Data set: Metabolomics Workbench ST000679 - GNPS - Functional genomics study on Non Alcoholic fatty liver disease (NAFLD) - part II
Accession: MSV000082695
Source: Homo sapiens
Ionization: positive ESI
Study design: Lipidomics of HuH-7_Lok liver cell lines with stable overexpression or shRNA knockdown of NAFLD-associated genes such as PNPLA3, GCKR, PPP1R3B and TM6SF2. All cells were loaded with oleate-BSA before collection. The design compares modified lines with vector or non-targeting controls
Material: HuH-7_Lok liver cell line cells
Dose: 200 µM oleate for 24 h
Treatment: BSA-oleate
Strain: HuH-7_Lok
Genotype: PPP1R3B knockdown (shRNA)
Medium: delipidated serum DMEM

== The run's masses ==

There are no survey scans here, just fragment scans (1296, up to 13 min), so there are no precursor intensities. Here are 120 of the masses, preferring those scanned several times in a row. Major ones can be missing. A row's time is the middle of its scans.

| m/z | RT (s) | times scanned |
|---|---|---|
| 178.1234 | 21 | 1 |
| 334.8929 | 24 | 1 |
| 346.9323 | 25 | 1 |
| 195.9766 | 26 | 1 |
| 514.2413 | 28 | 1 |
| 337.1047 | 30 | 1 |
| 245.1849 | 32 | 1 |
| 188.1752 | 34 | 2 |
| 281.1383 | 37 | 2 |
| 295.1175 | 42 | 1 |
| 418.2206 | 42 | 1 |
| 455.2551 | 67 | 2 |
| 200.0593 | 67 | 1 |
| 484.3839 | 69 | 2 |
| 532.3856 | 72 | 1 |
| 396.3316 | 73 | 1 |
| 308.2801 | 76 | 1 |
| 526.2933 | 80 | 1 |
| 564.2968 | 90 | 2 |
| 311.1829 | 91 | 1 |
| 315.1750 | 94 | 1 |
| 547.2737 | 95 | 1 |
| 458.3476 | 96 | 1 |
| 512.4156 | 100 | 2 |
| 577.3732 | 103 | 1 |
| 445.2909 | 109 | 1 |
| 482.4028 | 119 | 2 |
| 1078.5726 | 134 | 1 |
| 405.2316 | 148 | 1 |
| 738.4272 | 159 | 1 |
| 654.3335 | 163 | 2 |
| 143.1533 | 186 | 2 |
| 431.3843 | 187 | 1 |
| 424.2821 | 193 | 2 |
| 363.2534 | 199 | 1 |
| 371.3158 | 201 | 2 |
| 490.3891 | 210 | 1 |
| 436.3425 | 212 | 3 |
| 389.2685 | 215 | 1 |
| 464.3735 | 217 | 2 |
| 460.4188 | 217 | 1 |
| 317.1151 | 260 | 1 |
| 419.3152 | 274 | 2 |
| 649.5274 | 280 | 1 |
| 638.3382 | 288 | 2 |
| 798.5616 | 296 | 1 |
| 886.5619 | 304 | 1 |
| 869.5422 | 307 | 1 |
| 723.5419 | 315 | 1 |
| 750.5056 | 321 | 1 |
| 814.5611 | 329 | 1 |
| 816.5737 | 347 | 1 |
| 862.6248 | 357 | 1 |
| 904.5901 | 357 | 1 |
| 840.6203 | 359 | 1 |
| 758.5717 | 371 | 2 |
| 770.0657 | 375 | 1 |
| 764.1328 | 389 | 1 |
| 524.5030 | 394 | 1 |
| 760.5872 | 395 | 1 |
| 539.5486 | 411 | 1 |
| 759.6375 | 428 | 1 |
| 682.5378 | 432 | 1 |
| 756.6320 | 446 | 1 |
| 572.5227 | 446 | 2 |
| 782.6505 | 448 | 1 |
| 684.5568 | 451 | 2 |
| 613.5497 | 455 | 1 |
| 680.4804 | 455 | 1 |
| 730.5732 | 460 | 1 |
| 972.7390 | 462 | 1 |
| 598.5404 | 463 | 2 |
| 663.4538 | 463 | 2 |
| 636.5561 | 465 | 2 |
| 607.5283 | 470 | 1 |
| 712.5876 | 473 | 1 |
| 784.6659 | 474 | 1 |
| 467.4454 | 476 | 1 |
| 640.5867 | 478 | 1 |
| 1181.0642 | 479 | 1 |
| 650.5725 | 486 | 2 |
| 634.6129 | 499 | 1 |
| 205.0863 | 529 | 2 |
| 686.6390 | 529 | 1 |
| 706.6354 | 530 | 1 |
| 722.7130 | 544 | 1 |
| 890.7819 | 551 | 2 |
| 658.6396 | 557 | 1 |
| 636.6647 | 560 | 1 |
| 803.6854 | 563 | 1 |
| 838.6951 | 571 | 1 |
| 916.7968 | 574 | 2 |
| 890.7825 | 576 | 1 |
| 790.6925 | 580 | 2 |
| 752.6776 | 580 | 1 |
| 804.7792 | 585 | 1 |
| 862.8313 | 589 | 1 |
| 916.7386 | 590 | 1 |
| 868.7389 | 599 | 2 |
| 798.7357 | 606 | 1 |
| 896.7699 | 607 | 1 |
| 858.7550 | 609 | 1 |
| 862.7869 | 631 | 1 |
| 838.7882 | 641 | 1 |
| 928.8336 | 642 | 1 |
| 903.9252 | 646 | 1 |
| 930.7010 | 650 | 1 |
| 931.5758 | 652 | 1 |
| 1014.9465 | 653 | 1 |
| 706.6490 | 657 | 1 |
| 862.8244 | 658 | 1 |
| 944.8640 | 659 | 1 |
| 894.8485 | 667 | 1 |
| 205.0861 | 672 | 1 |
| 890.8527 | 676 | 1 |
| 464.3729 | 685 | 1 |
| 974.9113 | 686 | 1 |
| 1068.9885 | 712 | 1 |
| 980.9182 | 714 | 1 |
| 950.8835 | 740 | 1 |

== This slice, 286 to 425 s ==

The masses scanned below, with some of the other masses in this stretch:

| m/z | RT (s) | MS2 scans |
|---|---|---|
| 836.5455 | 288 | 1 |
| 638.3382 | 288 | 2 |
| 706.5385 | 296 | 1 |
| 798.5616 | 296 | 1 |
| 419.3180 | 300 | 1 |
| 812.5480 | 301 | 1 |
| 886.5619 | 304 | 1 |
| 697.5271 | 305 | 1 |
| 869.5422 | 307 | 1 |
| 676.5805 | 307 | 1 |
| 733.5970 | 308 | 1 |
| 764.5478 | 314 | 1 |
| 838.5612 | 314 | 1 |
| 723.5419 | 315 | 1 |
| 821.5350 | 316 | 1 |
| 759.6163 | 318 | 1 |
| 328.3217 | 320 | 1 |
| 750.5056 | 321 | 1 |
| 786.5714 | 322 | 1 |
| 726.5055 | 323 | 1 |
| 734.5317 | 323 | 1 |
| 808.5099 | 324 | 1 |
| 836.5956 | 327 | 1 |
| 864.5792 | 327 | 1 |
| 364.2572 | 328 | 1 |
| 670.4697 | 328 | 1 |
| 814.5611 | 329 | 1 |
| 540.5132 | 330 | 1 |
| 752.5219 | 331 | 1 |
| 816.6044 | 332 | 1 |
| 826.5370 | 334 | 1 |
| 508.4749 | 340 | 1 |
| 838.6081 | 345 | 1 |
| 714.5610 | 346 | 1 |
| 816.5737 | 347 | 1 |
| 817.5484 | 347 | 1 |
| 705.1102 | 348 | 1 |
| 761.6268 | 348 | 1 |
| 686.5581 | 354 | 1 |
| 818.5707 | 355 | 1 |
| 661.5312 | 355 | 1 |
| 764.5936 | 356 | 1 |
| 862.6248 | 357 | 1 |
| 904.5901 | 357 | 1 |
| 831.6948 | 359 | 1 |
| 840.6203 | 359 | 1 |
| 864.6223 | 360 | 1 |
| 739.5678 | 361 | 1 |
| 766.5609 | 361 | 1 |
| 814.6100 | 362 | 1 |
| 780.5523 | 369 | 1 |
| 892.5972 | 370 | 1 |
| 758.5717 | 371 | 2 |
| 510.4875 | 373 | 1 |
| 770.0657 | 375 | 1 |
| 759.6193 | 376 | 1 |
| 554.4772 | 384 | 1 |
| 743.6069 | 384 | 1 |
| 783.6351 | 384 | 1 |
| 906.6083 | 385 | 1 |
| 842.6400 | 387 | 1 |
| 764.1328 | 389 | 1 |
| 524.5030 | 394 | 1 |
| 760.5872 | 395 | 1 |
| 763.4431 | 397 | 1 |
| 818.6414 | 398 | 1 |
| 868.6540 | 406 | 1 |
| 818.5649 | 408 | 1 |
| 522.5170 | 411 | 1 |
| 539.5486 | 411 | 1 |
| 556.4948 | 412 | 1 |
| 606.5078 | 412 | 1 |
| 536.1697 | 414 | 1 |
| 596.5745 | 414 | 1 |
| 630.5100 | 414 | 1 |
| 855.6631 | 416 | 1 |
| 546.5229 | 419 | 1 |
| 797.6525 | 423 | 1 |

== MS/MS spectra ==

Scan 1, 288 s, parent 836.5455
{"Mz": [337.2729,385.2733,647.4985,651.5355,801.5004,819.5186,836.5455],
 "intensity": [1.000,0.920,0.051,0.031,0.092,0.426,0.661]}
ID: Likely formula C46H75O10P ([M+NH4]+, ion C46H79NO10P+). (p = 0.98). Likely class: Glycerophospholipids.
Peaks:
337.2729 C21H37O3+
819.5186 C46H76O10P+ (NH3 lost)
836.5455 precursor

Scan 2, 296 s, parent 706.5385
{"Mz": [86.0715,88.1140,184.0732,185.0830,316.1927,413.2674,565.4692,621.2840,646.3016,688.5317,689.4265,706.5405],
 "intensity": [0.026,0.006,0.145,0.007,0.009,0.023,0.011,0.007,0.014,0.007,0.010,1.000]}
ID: Lipid: PC 30:0 (C38H76NO8P, [M+H]+).
Peaks:
184.0732 C5H15NO4P+
316.1927 C19H26NO3+
413.2674 C19H42O7P+
688.5317 C38H75NO7P+ (H2O lost)
706.5405 precursor

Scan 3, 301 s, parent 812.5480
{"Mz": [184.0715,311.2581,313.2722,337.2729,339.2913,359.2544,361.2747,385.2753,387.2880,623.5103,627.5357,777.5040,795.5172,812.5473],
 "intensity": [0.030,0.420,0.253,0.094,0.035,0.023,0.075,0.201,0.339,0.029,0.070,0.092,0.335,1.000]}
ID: Composition C44H79NO10P+; not identified further. (p = 0.99). Likely class: Glycerophospholipids.
Peaks:
311.2581 C19H35O3+
313.2722 C19H37O3+
337.2729 C21H37O3+
339.2913 C21H39O3+
361.2747 C23H37O3+
385.2753 C25H37O3+
387.2880 C25H39O3+
627.5357 C41H71O4+ (C3H8NO6P lost)
777.5040 C44H74O9P+ (H2O + NH3 lost)
795.5172 C44H76O10P+ (NH3 lost)
812.5473 precursor

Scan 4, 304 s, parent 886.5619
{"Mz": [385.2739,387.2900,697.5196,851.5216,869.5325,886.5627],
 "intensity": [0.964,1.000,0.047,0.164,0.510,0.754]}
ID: Likely formula C50H77O10P ([M+NH4]+, ion C50H81NO10P+). (p = 0.98). Likely class: Glycerophospholipids.
Peaks:
387.2900 C25H39O3+
851.5216 C50H76O9P+ (H2O + NH3 lost)
869.5325 C50H78O10P+ (NH3 lost)
886.5627 precursor

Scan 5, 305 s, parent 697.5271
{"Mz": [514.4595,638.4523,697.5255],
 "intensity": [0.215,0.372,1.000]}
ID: Lipid SM 32:1;O2 (C37H75N2O6P, [M+Na]+); chains and positions are not fixed. (p = 0.96).
Peaks:
638.4523 C34H66NNaO6P+ (C3H9N lost)
697.5255 precursor

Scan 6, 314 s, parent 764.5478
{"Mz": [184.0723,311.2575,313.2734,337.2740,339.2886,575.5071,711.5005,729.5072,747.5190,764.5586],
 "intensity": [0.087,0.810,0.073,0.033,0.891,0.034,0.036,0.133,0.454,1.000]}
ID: Tentative composition C40H79NO10P+.
Peaks:
184.0723 C5H15NO4P+
311.2575 C19H35O3+
313.2734 C19H37O3+
339.2886 C21H39O3+
711.5005 C40H72O8P+ (2 H2O + NH3 lost)
729.5072 C40H74O9P+ (H2O + NH3 lost)
747.5190 C40H76O10P+ (NH3 lost)

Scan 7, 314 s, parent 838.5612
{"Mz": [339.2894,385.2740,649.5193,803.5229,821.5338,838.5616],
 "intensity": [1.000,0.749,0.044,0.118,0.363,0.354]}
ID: Tentative composition C46H81NO10P+.
Peaks:
339.2894 C21H39O3+
385.2740 C25H37O3+
803.5229 C46H76O9P+ (H2O + NH3 lost)
821.5338 C46H78O10P+ (NH3 lost)
838.5616 precursor

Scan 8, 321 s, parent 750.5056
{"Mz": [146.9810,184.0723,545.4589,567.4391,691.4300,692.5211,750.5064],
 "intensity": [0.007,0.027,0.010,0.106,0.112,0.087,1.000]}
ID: Likely formula C40H74NO8P ([M+Na]+, ion C40H74NNaO8P+). (p = 0.97). Likely class: Glycerophospholipids.
Peaks:
146.9810 C2H5NaO4P+
691.4300 C37H65NaO8P+ (C3H9N lost)
750.5064 precursor

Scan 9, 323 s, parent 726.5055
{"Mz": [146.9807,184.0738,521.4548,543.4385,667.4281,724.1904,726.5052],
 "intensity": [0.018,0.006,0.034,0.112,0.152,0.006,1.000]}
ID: Lipid PC 30:1 (C38H74NO8P, [M+Na]+); chains and positions are not fixed. (p = 0.98).
Peaks:
667.4281 C35H65NaO8P+ (C3H9N lost)
726.5052 precursor

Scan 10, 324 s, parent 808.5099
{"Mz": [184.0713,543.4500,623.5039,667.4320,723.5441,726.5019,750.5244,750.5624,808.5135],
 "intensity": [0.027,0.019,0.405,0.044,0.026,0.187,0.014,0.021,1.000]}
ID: Lipid: PS 38:6 (C44H74NO10P, [M+H]+).
Peaks:
667.4320 C37H64O8P+ (C7H11NO2 lost)
808.5135 precursor

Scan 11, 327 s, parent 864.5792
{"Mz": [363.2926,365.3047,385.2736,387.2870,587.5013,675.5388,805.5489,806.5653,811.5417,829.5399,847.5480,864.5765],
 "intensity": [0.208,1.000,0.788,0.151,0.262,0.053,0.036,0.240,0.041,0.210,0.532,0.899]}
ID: Composition C48H83NO10P+; not identified further. (p = 0.91). Likely class: Glycerophospholipids.
Peaks:
363.2926 C26H37N+•
365.3047 C23H41O3+
587.5013 C38H67O4+
806.5653 C46H81NO8P+ (C2H2O2 lost)
829.5399 C48H78O9P+ (H2O + NH3 lost)
847.5480 C48H80O10P+ (NH3 lost)
864.5765 precursor

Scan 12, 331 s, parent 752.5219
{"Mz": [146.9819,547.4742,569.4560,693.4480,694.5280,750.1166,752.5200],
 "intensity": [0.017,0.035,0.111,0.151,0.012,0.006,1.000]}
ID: Likely formula C40H76NO8P ([M+Na]+, ion C40H76NNaO8P+). (p = 0.98).
Peaks:
146.9819 C2H5NaO4P+
547.4742 C35H63O4+
693.4480 C37H67NaO8P+ (C3H9N lost)
752.5200 precursor

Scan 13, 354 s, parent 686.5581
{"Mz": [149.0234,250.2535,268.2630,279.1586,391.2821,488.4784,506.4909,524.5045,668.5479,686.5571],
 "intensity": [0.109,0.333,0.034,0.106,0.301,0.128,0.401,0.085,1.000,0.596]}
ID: A weak lead: HexCer 33:1;O2, C39H75NO8, [M+H]+. (p = 0.56).
Peaks:
149.0234 C8H5O3+
250.2535 C17H32N+
279.1586 C16H23O4+
506.4909 C33H64NO2+ (C6H12O6 lost)
524.5045 C33H66NO3+ (C6H10O5 lost)
668.5479 C39H74NO7+ (H2O lost)
686.5571 precursor

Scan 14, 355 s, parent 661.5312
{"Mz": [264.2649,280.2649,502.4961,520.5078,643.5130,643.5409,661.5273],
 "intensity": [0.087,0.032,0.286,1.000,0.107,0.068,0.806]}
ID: Likely the lipid PE-Cer 34:1;O2 (C36H73N2O6P, [M+H]+). (p = 0.73).
Peaks:
502.4961 C34H64NO+
520.5078 C34H66NO2+ (C2H8NO4P lost)
661.5273 precursor

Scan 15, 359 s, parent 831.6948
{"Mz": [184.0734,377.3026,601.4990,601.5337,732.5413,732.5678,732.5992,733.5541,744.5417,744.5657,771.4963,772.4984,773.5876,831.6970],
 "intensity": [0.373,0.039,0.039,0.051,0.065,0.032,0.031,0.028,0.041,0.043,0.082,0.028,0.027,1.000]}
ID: Likely the lipid SM 42:1;O3 (C47H95N2O7P, [M+H]+). (p = 0.74).
Peaks:
184.0734 C5H15NO4P+
601.4990 C35H70O5P+
601.5337 C36H74O4P+
831.6970 precursor

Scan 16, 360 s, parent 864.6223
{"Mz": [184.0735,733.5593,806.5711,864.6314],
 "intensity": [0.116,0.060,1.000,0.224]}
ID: Tentative composition C46H88NO13+. The selected precursor is its M+2 isotope peak. (p = 0.65)

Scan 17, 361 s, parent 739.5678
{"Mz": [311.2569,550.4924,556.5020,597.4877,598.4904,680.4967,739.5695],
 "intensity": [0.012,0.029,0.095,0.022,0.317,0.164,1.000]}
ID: Tentative composition C40H81N2NaO6P+.

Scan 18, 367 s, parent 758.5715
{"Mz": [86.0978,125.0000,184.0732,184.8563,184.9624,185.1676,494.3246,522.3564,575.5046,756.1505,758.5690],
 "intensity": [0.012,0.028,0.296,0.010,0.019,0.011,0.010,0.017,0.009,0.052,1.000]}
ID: [M+H]+ of PC 34:2, C42H80NO8P (rule-based lipid annotation). Only the total of carbons and double bonds is known.
Peaks:
125.0000 C2H6O4P+
184.0732 C5H15NO4P+
522.3564 C26H53NO7P+
758.5690 precursor

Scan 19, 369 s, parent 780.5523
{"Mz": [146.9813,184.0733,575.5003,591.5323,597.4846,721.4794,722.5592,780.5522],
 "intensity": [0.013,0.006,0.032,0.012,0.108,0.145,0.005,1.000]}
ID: Comes out with scan 18, and the two masses fit one molecule, C42H80NO8P, as [M+H]+ there and [M+Na]+ here. The ion is then C42H80NNaO8P+.
Peaks:
146.9813 C2H5NaO4P+
721.4794 C39H71NaO8P+ (C3H9N lost)
780.5522 precursor

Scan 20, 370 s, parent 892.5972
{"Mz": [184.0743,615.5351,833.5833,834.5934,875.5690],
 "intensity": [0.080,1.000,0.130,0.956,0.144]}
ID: Likely the lipid PI 37:3 (C46H83O13P, [M+NH4]+). (p = 0.80).
Peaks:
184.0743 C5H15NO4P+
615.5351 C40H71O4+
875.5690 C46H84O13P+ (NH3 lost)

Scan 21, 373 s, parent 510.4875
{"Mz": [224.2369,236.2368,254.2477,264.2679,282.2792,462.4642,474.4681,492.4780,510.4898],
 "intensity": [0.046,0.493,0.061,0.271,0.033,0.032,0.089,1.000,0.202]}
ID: A weak lead: Cer 32:1;O2, C32H63NO3, [M+H]+. (p = 0.65).
Peaks:
224.2369 C15H30N+
236.2368 C16H30N+
254.2477 C16H32NO+
264.2679 C18H34N+
474.4681 C32H60NO+ (2 H2O lost)
492.4780 C32H62NO2+ (H2O lost)
510.4898 precursor

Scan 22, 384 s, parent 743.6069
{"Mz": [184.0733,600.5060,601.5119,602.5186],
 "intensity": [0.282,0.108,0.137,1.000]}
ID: Candidate ion formulas, none certain: C42H84N2O6P+ 0.28.

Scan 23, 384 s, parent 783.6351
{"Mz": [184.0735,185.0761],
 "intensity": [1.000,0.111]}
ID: Likely formula C45H87N2O6P ([M+H]+, ion C45H88N2O6P+). (p = 0.85). Likely class: Sphingolipids.
Peaks:
184.0735 C5H15NO4P+

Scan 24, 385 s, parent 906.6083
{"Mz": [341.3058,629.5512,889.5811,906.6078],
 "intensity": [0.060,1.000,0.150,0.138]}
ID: A weak lead: PI 38:3, C47H85O13P, [M+NH4]+. (p = 0.50).
Peaks:
341.3058 C21H41O3+
629.5512 C41H73O4+
889.5811 C47H86O13P+ (NH3 lost)
906.6078 precursor

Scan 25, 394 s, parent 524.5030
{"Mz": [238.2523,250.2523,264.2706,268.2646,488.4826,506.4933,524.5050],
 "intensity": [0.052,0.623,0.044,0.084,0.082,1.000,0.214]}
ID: A weak lead: Cer 33:1;O2, C33H65NO3, [M+H]+. (p = 0.52).
Peaks:
238.2523 C16H32N+
250.2523 C17H32N+
268.2646 C17H34NO+
488.4826 C33H62NO+ (2 H2O lost)
506.4933 C33H64NO2+ (H2O lost)
524.5050 precursor

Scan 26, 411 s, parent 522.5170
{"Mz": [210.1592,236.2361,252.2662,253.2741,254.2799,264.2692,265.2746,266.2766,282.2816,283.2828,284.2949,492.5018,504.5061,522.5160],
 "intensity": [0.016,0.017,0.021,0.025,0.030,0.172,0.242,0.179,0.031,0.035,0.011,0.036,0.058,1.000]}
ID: Tentative composition C34H66NO2+. The selected precursor is its M+2 isotope peak.

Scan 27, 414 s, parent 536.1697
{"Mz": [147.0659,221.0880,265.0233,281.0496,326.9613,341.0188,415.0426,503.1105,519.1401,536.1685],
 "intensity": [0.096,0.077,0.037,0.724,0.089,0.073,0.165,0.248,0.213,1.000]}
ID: Likely siloxane background ion. (p = 0.95)

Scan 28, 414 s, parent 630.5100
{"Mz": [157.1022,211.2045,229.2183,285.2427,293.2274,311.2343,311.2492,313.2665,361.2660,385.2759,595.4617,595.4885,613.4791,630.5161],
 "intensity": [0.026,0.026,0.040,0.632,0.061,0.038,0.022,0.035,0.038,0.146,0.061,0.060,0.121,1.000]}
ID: Unknown.

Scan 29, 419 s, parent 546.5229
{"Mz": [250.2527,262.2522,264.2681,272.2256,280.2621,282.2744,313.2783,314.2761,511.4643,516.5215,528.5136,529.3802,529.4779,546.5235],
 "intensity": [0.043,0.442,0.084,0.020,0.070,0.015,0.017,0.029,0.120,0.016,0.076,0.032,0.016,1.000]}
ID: A weak lead: Cer 36:2;O2, C36H69NO3, [M+H-H2O]+. (p = 0.59).
Peaks:
250.2527 C17H32N+
262.2522 C18H32N+
264.2681 C18H34N+
280.2621 C18H34NO+
528.5136 C36H66NO+ (H2O lost)
546.5235 precursor

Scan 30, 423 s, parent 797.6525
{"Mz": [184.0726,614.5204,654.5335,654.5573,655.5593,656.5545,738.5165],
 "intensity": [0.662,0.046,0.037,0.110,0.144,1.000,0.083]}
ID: Tentative composition C46H90N2O6P+. (p = 0.90).
Peaks:
184.0726 C5H15NO4P+
654.5573 C39H77NO4P+ (C7H13NO2 lost)

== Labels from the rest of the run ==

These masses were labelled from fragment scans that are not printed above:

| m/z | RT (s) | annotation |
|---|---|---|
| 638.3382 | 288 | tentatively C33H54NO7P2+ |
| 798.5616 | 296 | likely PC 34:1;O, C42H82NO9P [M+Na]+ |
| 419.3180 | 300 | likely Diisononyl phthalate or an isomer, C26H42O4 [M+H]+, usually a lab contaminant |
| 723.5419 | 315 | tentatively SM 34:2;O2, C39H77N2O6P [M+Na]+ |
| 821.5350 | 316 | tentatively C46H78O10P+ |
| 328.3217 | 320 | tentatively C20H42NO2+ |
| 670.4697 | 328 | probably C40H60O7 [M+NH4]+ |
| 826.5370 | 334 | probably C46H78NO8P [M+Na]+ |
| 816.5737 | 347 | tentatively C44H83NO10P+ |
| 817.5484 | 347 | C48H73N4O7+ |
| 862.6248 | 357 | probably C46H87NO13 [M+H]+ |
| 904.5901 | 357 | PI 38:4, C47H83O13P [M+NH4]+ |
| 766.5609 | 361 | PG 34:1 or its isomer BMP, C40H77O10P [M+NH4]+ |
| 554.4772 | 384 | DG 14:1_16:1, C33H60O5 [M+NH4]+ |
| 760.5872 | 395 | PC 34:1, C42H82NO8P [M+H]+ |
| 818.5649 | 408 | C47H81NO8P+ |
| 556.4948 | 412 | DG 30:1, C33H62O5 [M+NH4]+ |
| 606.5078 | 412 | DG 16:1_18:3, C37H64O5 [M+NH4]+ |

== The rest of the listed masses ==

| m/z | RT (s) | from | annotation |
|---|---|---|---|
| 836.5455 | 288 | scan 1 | probably C46H75O10P [M+NH4]+ |
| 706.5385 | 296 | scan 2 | PC 30:0, C38H76NO8P [M+H]+ |
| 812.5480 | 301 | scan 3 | C44H79NO10P+ |
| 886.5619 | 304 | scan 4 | probably C50H77O10P [M+NH4]+ |
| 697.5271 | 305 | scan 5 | SM 32:1;O2, C37H75N2O6P [M+Na]+ |
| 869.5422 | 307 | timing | probably [M+H]+ of the molecule that gives 886.5619 (C50H77O10P) |
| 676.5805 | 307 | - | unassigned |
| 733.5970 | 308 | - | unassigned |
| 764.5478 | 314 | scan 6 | tentatively C40H79NO10P+ |
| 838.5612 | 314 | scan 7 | tentatively C46H81NO10P+ |
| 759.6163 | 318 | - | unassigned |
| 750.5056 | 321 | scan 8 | probably C40H74NO8P [M+Na]+ |
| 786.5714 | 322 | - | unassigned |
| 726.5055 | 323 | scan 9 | PC 30:1, C38H74NO8P [M+Na]+ |
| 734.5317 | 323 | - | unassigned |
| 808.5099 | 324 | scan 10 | PS 38:6, C44H74NO10P [M+H]+ |
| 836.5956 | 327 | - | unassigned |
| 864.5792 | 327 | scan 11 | C48H83NO10P+ |
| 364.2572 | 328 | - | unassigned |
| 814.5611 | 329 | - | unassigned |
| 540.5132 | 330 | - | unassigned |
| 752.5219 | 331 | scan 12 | probably C40H76NO8P [M+Na]+ |
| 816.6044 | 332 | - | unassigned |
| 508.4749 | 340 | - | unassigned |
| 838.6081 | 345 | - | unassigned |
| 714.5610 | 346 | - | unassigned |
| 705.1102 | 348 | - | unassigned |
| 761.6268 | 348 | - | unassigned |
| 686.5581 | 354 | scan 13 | tentatively HexCer 33:1;O2, C39H75NO8 [M+H]+ |
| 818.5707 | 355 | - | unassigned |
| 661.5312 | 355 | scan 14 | likely PE-Cer 34:1;O2, C36H73N2O6P [M+H]+ |
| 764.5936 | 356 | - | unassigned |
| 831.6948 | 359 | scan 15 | likely SM 42:1;O3, C47H95N2O7P [M+H]+ |
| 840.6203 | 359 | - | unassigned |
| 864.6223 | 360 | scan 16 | perhaps an isotope peak of C46H88NO13+ |
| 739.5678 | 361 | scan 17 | tentatively C40H81N2NaO6P+ |
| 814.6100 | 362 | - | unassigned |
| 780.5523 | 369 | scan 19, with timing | probably [M+Na]+ of the molecule that gives 758.5717 (PC 34:2) |
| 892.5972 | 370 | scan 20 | likely PI 37:3, C46H83O13P [M+NH4]+ |
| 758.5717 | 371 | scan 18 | PC 34:2, C42H80NO8P [M+H]+ |
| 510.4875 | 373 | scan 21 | tentatively Cer 32:1;O2, C32H63NO3 [M+H]+ |
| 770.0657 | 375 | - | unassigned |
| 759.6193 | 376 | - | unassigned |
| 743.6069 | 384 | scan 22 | unassigned |
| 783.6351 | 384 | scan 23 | probably C45H87N2O6P [M+H]+ |
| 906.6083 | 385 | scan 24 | tentatively PI 38:3, C47H85O13P [M+NH4]+ |
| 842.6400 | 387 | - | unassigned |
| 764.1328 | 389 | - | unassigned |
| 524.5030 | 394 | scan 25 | tentatively Cer 33:1;O2, C33H65NO3 [M+H]+ |
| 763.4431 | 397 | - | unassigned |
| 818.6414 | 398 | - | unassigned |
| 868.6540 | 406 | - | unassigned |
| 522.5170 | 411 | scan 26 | perhaps an isotope peak of C34H66NO2+ |
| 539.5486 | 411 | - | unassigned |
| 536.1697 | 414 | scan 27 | probably a siloxane background ion |
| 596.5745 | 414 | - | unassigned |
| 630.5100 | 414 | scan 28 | unassigned |
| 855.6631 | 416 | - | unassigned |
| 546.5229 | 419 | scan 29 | tentatively Cer 36:2;O2, C36H69NO3 [M+H-H2O]+ |
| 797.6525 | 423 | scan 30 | tentatively C46H90N2O6P+ |

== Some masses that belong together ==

- At 304 s, 2 masses probably come from one molecule, C50H77O10P: 886.5619 [M+NH4]+ and 869.5422 [M+H]+.
- At 371 s, 2 masses probably come from one molecule, PC 34:2 (C42H80NO8P): 758.5717 [M+H]+ and 780.5523 [M+Na]+.